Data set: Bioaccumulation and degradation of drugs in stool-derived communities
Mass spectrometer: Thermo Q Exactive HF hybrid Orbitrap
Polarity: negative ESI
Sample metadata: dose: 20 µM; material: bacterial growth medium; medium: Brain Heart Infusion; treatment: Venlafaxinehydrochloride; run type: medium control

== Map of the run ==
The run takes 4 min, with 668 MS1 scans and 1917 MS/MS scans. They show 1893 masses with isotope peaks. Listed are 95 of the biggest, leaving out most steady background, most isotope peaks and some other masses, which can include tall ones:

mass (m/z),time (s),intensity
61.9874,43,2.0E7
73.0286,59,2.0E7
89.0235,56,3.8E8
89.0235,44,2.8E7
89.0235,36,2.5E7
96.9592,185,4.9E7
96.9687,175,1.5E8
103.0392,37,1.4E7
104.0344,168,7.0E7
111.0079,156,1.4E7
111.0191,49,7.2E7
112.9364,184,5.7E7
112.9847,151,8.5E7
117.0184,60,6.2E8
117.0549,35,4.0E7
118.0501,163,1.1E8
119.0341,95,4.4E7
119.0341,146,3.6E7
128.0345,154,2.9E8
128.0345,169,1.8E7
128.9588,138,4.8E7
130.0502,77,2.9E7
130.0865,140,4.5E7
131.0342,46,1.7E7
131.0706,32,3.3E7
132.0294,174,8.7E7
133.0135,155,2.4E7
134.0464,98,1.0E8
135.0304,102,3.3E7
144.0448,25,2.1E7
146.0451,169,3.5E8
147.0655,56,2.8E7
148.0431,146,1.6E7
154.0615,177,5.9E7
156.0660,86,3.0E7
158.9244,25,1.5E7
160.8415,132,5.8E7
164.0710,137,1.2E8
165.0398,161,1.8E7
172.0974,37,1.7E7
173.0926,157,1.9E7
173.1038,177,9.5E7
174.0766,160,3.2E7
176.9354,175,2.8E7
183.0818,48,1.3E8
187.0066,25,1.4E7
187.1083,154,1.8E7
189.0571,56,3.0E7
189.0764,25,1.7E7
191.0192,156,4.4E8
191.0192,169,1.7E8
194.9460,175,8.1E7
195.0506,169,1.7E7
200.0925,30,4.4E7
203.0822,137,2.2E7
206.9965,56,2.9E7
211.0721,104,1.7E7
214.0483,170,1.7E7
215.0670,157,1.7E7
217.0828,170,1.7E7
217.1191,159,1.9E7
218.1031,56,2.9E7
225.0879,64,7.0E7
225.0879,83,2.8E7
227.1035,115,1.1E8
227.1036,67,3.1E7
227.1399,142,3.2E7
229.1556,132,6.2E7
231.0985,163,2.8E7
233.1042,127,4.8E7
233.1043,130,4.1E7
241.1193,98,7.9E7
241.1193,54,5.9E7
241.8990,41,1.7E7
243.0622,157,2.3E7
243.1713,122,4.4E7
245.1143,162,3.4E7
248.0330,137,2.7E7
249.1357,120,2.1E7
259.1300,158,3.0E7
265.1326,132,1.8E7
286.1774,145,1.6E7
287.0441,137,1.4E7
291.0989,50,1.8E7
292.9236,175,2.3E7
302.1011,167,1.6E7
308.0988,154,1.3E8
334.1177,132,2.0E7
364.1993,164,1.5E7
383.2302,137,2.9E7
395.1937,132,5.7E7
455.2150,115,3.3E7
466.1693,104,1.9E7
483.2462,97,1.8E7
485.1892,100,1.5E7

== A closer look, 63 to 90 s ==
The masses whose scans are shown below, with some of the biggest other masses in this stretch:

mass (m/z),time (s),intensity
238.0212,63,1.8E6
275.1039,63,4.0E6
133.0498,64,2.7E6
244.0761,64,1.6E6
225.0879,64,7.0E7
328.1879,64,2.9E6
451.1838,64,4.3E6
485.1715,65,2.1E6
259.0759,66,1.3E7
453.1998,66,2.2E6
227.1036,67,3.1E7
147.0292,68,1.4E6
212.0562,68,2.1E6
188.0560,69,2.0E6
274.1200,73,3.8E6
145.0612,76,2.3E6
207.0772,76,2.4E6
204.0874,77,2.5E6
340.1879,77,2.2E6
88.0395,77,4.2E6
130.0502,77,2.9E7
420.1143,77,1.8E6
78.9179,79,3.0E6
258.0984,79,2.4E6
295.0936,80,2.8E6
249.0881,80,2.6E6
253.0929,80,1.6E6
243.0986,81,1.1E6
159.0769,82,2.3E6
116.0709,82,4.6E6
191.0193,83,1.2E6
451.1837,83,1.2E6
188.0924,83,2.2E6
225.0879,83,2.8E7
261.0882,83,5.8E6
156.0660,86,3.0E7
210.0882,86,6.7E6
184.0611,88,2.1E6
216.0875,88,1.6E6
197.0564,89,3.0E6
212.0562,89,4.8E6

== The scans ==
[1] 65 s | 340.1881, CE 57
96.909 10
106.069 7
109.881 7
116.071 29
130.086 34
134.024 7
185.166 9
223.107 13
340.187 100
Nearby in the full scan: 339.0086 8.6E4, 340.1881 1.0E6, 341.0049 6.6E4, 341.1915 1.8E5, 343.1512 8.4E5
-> Assigned product ions: 130.086 C6H12NO2-, 116.071 C5H10NO2-. Ion C16H26N3O5-, likely [M-H]- of C16H27N3O5; structure open. (p = 0.90).
Structure candidates for C16H27N3O5 [M-H]-, most likely first: CCC(C)C(NC(=O)C1CCC(=O)N1)C(=O)NC(C(=O)O)C(C)C (in silico) (13%); CC(C)CC(NC(=O)C1CCC(=O)N1)C(=O)NC(C(=O)O)C(C)C (in silico) (4%); something else (83%)

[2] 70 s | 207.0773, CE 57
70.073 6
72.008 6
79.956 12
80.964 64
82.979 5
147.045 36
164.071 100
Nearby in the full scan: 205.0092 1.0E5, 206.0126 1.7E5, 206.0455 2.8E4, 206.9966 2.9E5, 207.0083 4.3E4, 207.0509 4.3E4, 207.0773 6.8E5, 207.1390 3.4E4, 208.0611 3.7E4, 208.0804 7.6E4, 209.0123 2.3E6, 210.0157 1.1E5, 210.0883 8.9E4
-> Precursor loses HNCO to 164.071. Fragments: 164.071 C9H10NO2-, 147.045 C9H7O2-, 72.008 C2H2NO2-. [M-H]- of C10H12N2O3, probably N-carbamoylphenylalanine, NC(=O)NC(Cc1ccccc1)C(=O)O. (p = 0.75). Likely class: Carboxylic acids and derivatives.
Structure candidates for C10H12N2O3 [M-H]-, most likely first: N-carbamoylphenylalanine, NC(=O)NC(Cc1ccccc1)C(=O)O (75%); something else (25%)

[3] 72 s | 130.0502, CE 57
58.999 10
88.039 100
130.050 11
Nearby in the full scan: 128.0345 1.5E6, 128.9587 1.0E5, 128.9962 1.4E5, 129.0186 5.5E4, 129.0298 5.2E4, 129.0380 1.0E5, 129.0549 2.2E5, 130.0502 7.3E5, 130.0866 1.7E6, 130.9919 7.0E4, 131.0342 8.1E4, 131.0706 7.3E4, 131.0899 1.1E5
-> Precursor loses C2H2O to 88.039. Composition C5H8NO3-; not identified further. A better scan would help confirm this. (p = 0.98) The spectrum may be mixed.
Structure candidates for C5H9NO3 [M-H]-, most likely first: N-acetylalanine, CC(=O)NC(C)C(=O)O (20%); N-Acetyl-beta-alanine, CC(=O)NCCC(=O)O (7%); something else (73%)

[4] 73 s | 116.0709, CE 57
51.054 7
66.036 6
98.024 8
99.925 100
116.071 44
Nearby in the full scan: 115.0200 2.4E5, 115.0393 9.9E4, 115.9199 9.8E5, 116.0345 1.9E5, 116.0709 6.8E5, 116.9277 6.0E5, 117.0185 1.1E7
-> Tentative composition C5H10NO2-. Possibly formed in the source. The spectrum may be mixed.

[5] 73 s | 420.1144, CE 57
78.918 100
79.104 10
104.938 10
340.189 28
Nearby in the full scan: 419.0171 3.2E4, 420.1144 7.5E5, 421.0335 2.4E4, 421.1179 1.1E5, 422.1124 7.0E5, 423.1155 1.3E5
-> Peaks explained: 340.189 C17H22N7O-, 78.918 Br-. Tentative composition C17H23BrN7O-. (p = 0.58)

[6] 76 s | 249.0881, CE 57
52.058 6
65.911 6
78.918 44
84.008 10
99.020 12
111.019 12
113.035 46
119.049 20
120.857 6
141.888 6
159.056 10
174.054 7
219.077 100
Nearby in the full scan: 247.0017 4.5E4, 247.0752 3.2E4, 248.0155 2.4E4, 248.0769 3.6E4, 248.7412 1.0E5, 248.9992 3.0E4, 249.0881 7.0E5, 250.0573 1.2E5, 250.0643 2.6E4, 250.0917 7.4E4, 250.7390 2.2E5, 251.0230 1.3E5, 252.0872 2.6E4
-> Precursor loses CH2O to 219.077. Fragments: 219.077 C11H11N2O3-, 113.035 C4H5N2O2-. Likely Cyclo-(D-seryl-tyrosyl), O=C1NC(Cc2ccc(O)cc2)C(=O)NC1CO or a close isomer (C12H14N2O4, [M-H]-). (p = 0.75) Likely class: Carboxylic acids and derivatives.

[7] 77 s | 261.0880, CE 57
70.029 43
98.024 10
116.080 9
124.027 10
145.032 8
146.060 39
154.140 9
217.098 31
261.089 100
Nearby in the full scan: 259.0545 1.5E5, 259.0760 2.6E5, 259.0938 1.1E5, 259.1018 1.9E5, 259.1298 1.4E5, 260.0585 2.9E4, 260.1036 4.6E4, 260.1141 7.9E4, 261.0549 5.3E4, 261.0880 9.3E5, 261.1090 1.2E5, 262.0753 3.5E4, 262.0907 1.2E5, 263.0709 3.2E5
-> Precursor loses CO2 to 217.098. Assigned product ions: 217.098 C12H13N2O2-, 146.060 C9H8NO-, 98.024 C4H4NO2-, 70.029 C3H4NO-. Tentatively O=C(O)CC1NC(=O)C(Cc2ccccc2)NC1=O or a related isomer (C13H14N2O4, [M-H]-). (p = 0.65) Likely class: Carboxylic acids and derivatives.

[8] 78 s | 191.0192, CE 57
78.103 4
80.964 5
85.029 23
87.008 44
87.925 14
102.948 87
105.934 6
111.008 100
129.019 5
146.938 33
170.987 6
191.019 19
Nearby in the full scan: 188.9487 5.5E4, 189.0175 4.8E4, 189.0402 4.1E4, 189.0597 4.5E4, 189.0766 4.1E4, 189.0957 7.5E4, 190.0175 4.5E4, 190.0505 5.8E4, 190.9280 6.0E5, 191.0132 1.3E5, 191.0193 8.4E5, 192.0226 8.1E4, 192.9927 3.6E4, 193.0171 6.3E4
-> Fragments: 111.008 C5H3O3-, 87.008 C3H3O3-, 85.029 C4H5O2-. [M-H]- of C6H8O7, probably Citric acid, O=C(O)CC(O)(CC(=O)O)C(=O)O. (p = 0.87). Likely class: Carboxylic acids and derivatives.
Structure candidates for C6H8O7 [M-H]-, most likely first: Citric acid, O=C(O)CC(O)(CC(=O)O)C(=O)O (87%); something else (13%)

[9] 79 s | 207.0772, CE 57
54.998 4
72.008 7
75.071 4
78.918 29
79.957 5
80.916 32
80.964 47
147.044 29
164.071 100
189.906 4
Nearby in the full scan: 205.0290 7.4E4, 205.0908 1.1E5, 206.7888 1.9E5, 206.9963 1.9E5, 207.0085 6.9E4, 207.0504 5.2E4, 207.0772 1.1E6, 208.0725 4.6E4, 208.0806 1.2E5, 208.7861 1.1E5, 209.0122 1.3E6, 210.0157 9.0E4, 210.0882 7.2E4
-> Precursor loses HNCO to 164.071. Fragment formulas: 164.071 C9H10NO2-, 147.044 C9H7O2-, 72.008 C2H2NO2-. [M-H]- of C10H12N2O3, probably N-carbamoylphenylalanine, NC(=O)NC(Cc1ccccc1)C(=O)O. (p = 0.77). Likely class: Carboxylic acids and derivatives.
Structure candidates for C10H12N2O3 [M-H]-, most likely first: N-carbamoylphenylalanine, NC(=O)NC(Cc1ccccc1)C(=O)O (77%); something else (23%)

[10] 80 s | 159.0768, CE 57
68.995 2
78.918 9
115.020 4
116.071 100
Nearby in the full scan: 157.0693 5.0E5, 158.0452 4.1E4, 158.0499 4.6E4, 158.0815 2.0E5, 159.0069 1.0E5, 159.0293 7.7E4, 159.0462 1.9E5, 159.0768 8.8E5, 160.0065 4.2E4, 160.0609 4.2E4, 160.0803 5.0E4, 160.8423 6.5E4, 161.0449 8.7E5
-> Precursor loses HNCO to 116.071. Tentatively N-carbamoyl-valine, CC(C)C(NC(N)=O)C(=O)O (C6H12N2O3, [M-H]-). (p = 0.62).
Structure candidates for C6H12N2O3 [M-H]-, most likely first: N-carbamoyl-valine, CC(C)C(NC(N)=O)C(=O)O (62%); something else (38%)

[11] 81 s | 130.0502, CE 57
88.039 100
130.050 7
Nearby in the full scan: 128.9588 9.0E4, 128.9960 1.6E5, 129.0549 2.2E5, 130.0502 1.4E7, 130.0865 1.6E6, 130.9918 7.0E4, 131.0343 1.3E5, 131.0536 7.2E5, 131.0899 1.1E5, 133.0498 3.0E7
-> Precursor loses C2H2O to 88.039. Composition C5H8NO3-; not identified further. A better scan would help confirm this. (p = 0.98).
Structure candidates for C5H9NO3 [M-H]-, most likely first: N-acetylalanine, CC(=O)NC(C)C(=O)O (20%); N-Acetyl-beta-alanine, CC(=O)NCCC(=O)O (7%); something else (73%)

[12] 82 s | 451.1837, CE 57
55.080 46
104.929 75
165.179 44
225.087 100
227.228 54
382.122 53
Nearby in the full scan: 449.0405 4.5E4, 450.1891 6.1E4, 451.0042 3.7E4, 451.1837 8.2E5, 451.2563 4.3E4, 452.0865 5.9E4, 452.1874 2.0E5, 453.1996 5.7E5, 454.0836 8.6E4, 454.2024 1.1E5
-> Composition C20H27N4O8-; not identified further. This ion alone may not settle the call. Some main peaks are unassigned, so the spectrum may be mixed.

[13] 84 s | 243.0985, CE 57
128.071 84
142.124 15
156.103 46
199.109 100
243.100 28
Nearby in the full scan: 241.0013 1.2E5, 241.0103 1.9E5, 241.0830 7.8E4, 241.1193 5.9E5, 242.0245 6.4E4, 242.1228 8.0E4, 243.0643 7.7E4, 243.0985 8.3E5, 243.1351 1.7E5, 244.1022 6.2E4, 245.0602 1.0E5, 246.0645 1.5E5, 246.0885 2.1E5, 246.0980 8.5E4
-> Precursor loses CO2 to 199.109. Fragment formulas: 199.109 C9H15N2O3-, 156.103 C8H14NO2-, 128.071 C6H10NO2-. Tentative composition C10H15N2O5-. (p = 0.74)

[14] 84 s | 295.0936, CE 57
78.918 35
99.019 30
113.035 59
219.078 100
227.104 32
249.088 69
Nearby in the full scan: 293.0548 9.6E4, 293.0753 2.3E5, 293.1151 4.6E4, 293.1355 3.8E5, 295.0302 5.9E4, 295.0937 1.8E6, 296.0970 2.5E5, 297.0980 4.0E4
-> Elutes with scan 6, and together they fit one molecule, C12H14N2O4, as [M-H]- there and [M+HCOO]- here. So this ion is probably C13H15N2O6-.

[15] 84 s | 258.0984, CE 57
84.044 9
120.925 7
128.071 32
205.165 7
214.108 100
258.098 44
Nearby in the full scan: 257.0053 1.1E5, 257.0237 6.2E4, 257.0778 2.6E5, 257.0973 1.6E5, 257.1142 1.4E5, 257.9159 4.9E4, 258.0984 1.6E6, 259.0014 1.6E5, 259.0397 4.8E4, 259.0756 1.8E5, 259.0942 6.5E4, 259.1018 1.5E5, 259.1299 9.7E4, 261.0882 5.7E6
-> Precursor loses CO2 to 214.108. Fragments: 214.108 C10H16NO4-, 128.071 C6H10NO2-, 84.044 C4H6NO-. Tentative composition C11H16NO6-. (p = 0.52).
Structure candidates for C11H17NO6 [M-H]-, most likely first: 2-(oxane-2-carbonylamino)pentanedioic acid, O=C(O)CCC(NC(=O)C1CCCCO1)C(=O)O (5%); O=C(O)CCC(C(=O)O)N1CCCCC1C(=O)O (in silico) (4%); 2-[(2-methyloxolane-2-carbonyl)amino]pentanedioic acid, CC1(C(=O)NC(CCC(=O)O)C(=O)O)CCCO1 (4%); something else (87%)

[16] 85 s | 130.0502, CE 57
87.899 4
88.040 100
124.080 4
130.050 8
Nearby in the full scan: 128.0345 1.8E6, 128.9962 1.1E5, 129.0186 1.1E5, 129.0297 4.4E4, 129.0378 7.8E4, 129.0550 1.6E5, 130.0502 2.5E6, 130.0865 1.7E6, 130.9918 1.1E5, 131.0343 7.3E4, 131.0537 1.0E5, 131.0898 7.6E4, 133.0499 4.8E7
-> Precursor loses C2H2O to 88.040. Ion C5H8NO3-, likely [M-H]- of C5H9NO3; structure open. (p = 0.78).
Structure candidates for C5H9NO3 [M-H]-, most likely first: N-acetylalanine, CC(=O)NC(C)C(=O)O (41%); 2-(1-hydroxyethenylamino)propanoic acid, C=C(O)NC(C)C(=O)O (26%); N-Acetyl-beta-alanine, CC(=O)NCCC(=O)O (9%); something else (24%)

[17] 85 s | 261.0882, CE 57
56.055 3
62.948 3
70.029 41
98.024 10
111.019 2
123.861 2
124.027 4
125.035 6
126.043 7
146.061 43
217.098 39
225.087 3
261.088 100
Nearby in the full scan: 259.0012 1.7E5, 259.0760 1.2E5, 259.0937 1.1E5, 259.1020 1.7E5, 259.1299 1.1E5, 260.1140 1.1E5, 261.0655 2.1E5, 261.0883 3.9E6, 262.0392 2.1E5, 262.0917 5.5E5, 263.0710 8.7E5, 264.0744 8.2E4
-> Precursor loses CO2 to 217.098. Peaks explained: 217.098 C12H13N2O2-, 146.061 C9H8NO-, 70.029 C3H4NO-. Tentatively O=C(O)CC1NC(=O)C(Cc2ccccc2)NC1=O or a related isomer (C13H14N2O4, [M-H]-). (p = 0.67)

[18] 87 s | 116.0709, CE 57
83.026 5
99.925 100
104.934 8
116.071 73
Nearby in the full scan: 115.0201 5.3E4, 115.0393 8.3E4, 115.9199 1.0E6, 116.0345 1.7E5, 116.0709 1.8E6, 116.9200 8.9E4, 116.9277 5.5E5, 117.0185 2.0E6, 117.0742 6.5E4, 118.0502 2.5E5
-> Tentative composition C5H10NO2-.

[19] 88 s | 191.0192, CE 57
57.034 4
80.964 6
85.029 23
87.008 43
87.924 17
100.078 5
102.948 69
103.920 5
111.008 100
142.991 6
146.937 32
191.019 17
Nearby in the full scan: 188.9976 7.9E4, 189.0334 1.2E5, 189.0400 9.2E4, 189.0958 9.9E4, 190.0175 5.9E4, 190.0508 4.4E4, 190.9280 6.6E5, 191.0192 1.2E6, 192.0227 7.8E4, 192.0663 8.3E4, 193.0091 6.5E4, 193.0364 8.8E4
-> Peaks explained: 111.008 C5H3O3-, 87.008 C3H3O3-, 85.029 C4H5O2-, 57.034 C3H5O-. [M-H]- of C6H8O7, probably Citric acid, O=C(O)CC(O)(CC(=O)O)C(=O)O. (p = 0.87).
Structure candidates for C6H8O7 [M-H]-, most likely first: Citric acid, O=C(O)CC(O)(CC(=O)O)C(=O)O (87%); something else (13%)

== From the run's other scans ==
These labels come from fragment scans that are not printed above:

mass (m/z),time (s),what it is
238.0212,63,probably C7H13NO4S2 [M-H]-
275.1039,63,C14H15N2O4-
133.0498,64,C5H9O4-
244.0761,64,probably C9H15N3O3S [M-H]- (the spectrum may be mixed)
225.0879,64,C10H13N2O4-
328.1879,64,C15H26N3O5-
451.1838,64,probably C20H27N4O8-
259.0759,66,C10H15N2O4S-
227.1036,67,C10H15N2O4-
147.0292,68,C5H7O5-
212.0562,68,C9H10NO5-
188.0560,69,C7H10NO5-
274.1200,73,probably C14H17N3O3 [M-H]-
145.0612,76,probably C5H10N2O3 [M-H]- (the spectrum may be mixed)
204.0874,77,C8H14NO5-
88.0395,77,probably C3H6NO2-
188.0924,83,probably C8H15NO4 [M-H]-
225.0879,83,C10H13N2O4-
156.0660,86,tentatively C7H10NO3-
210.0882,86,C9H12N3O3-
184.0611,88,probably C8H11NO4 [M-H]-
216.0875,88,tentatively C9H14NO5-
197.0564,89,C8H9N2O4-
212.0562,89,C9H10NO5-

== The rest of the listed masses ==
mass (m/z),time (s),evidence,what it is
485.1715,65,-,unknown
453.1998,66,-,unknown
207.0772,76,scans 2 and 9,"likely N-carbamoylphenylalanine, C10H12N2O3 [M-H]-"
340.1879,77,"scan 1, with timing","C16H26N3O5-, probably an in-source fragment of the molecule that gives 420.1143 (tentatively C17H23BrN7O-)"
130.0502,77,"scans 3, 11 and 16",probably C5H9NO3 [M-H]-
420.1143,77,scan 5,tentatively C17H23BrN7O-
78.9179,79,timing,probably an in-source fragment of the molecule that gives 420.1143 (tentatively C17H23BrN7O-)
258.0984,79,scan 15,tentatively C11H16NO6-
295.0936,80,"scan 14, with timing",probably [M+HCOO]- of the molecule that gives 249.0881 (likely Cyclo-(D-seryl-tyrosyl) or an isomer)
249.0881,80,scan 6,"likely Cyclo-(D-seryl-tyrosyl) or an isomer, C12H14N2O4 [M-H]-"
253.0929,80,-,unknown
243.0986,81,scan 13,tentatively C10H15N2O5-
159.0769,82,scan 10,"tentatively N-carbamoyl-valine, C6H12N2O3 [M-H]-"
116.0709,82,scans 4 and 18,tentatively C5H10NO2- (the spectrum may be mixed)
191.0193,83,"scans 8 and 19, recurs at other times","likely Citric acid, C6H8O7 [M-H]- (perhaps background, or a peak's tail)"
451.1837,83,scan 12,probably C20H27N4O8- (the spectrum may be mixed)
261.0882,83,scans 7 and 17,"tentatively O=C(O)CC1NC(=O)C(Cc2ccccc2)NC1=O or an isomer, C13H14N2O4 [M-H]-"

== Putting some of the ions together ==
- At 80 s, 2 masses probably come from one molecule, likely Cyclo-(D-seryl-tyrosyl) or an isomer (C12H14N2O4): 249.0881 [M-H]- and 295.0936 [M+HCOO]-.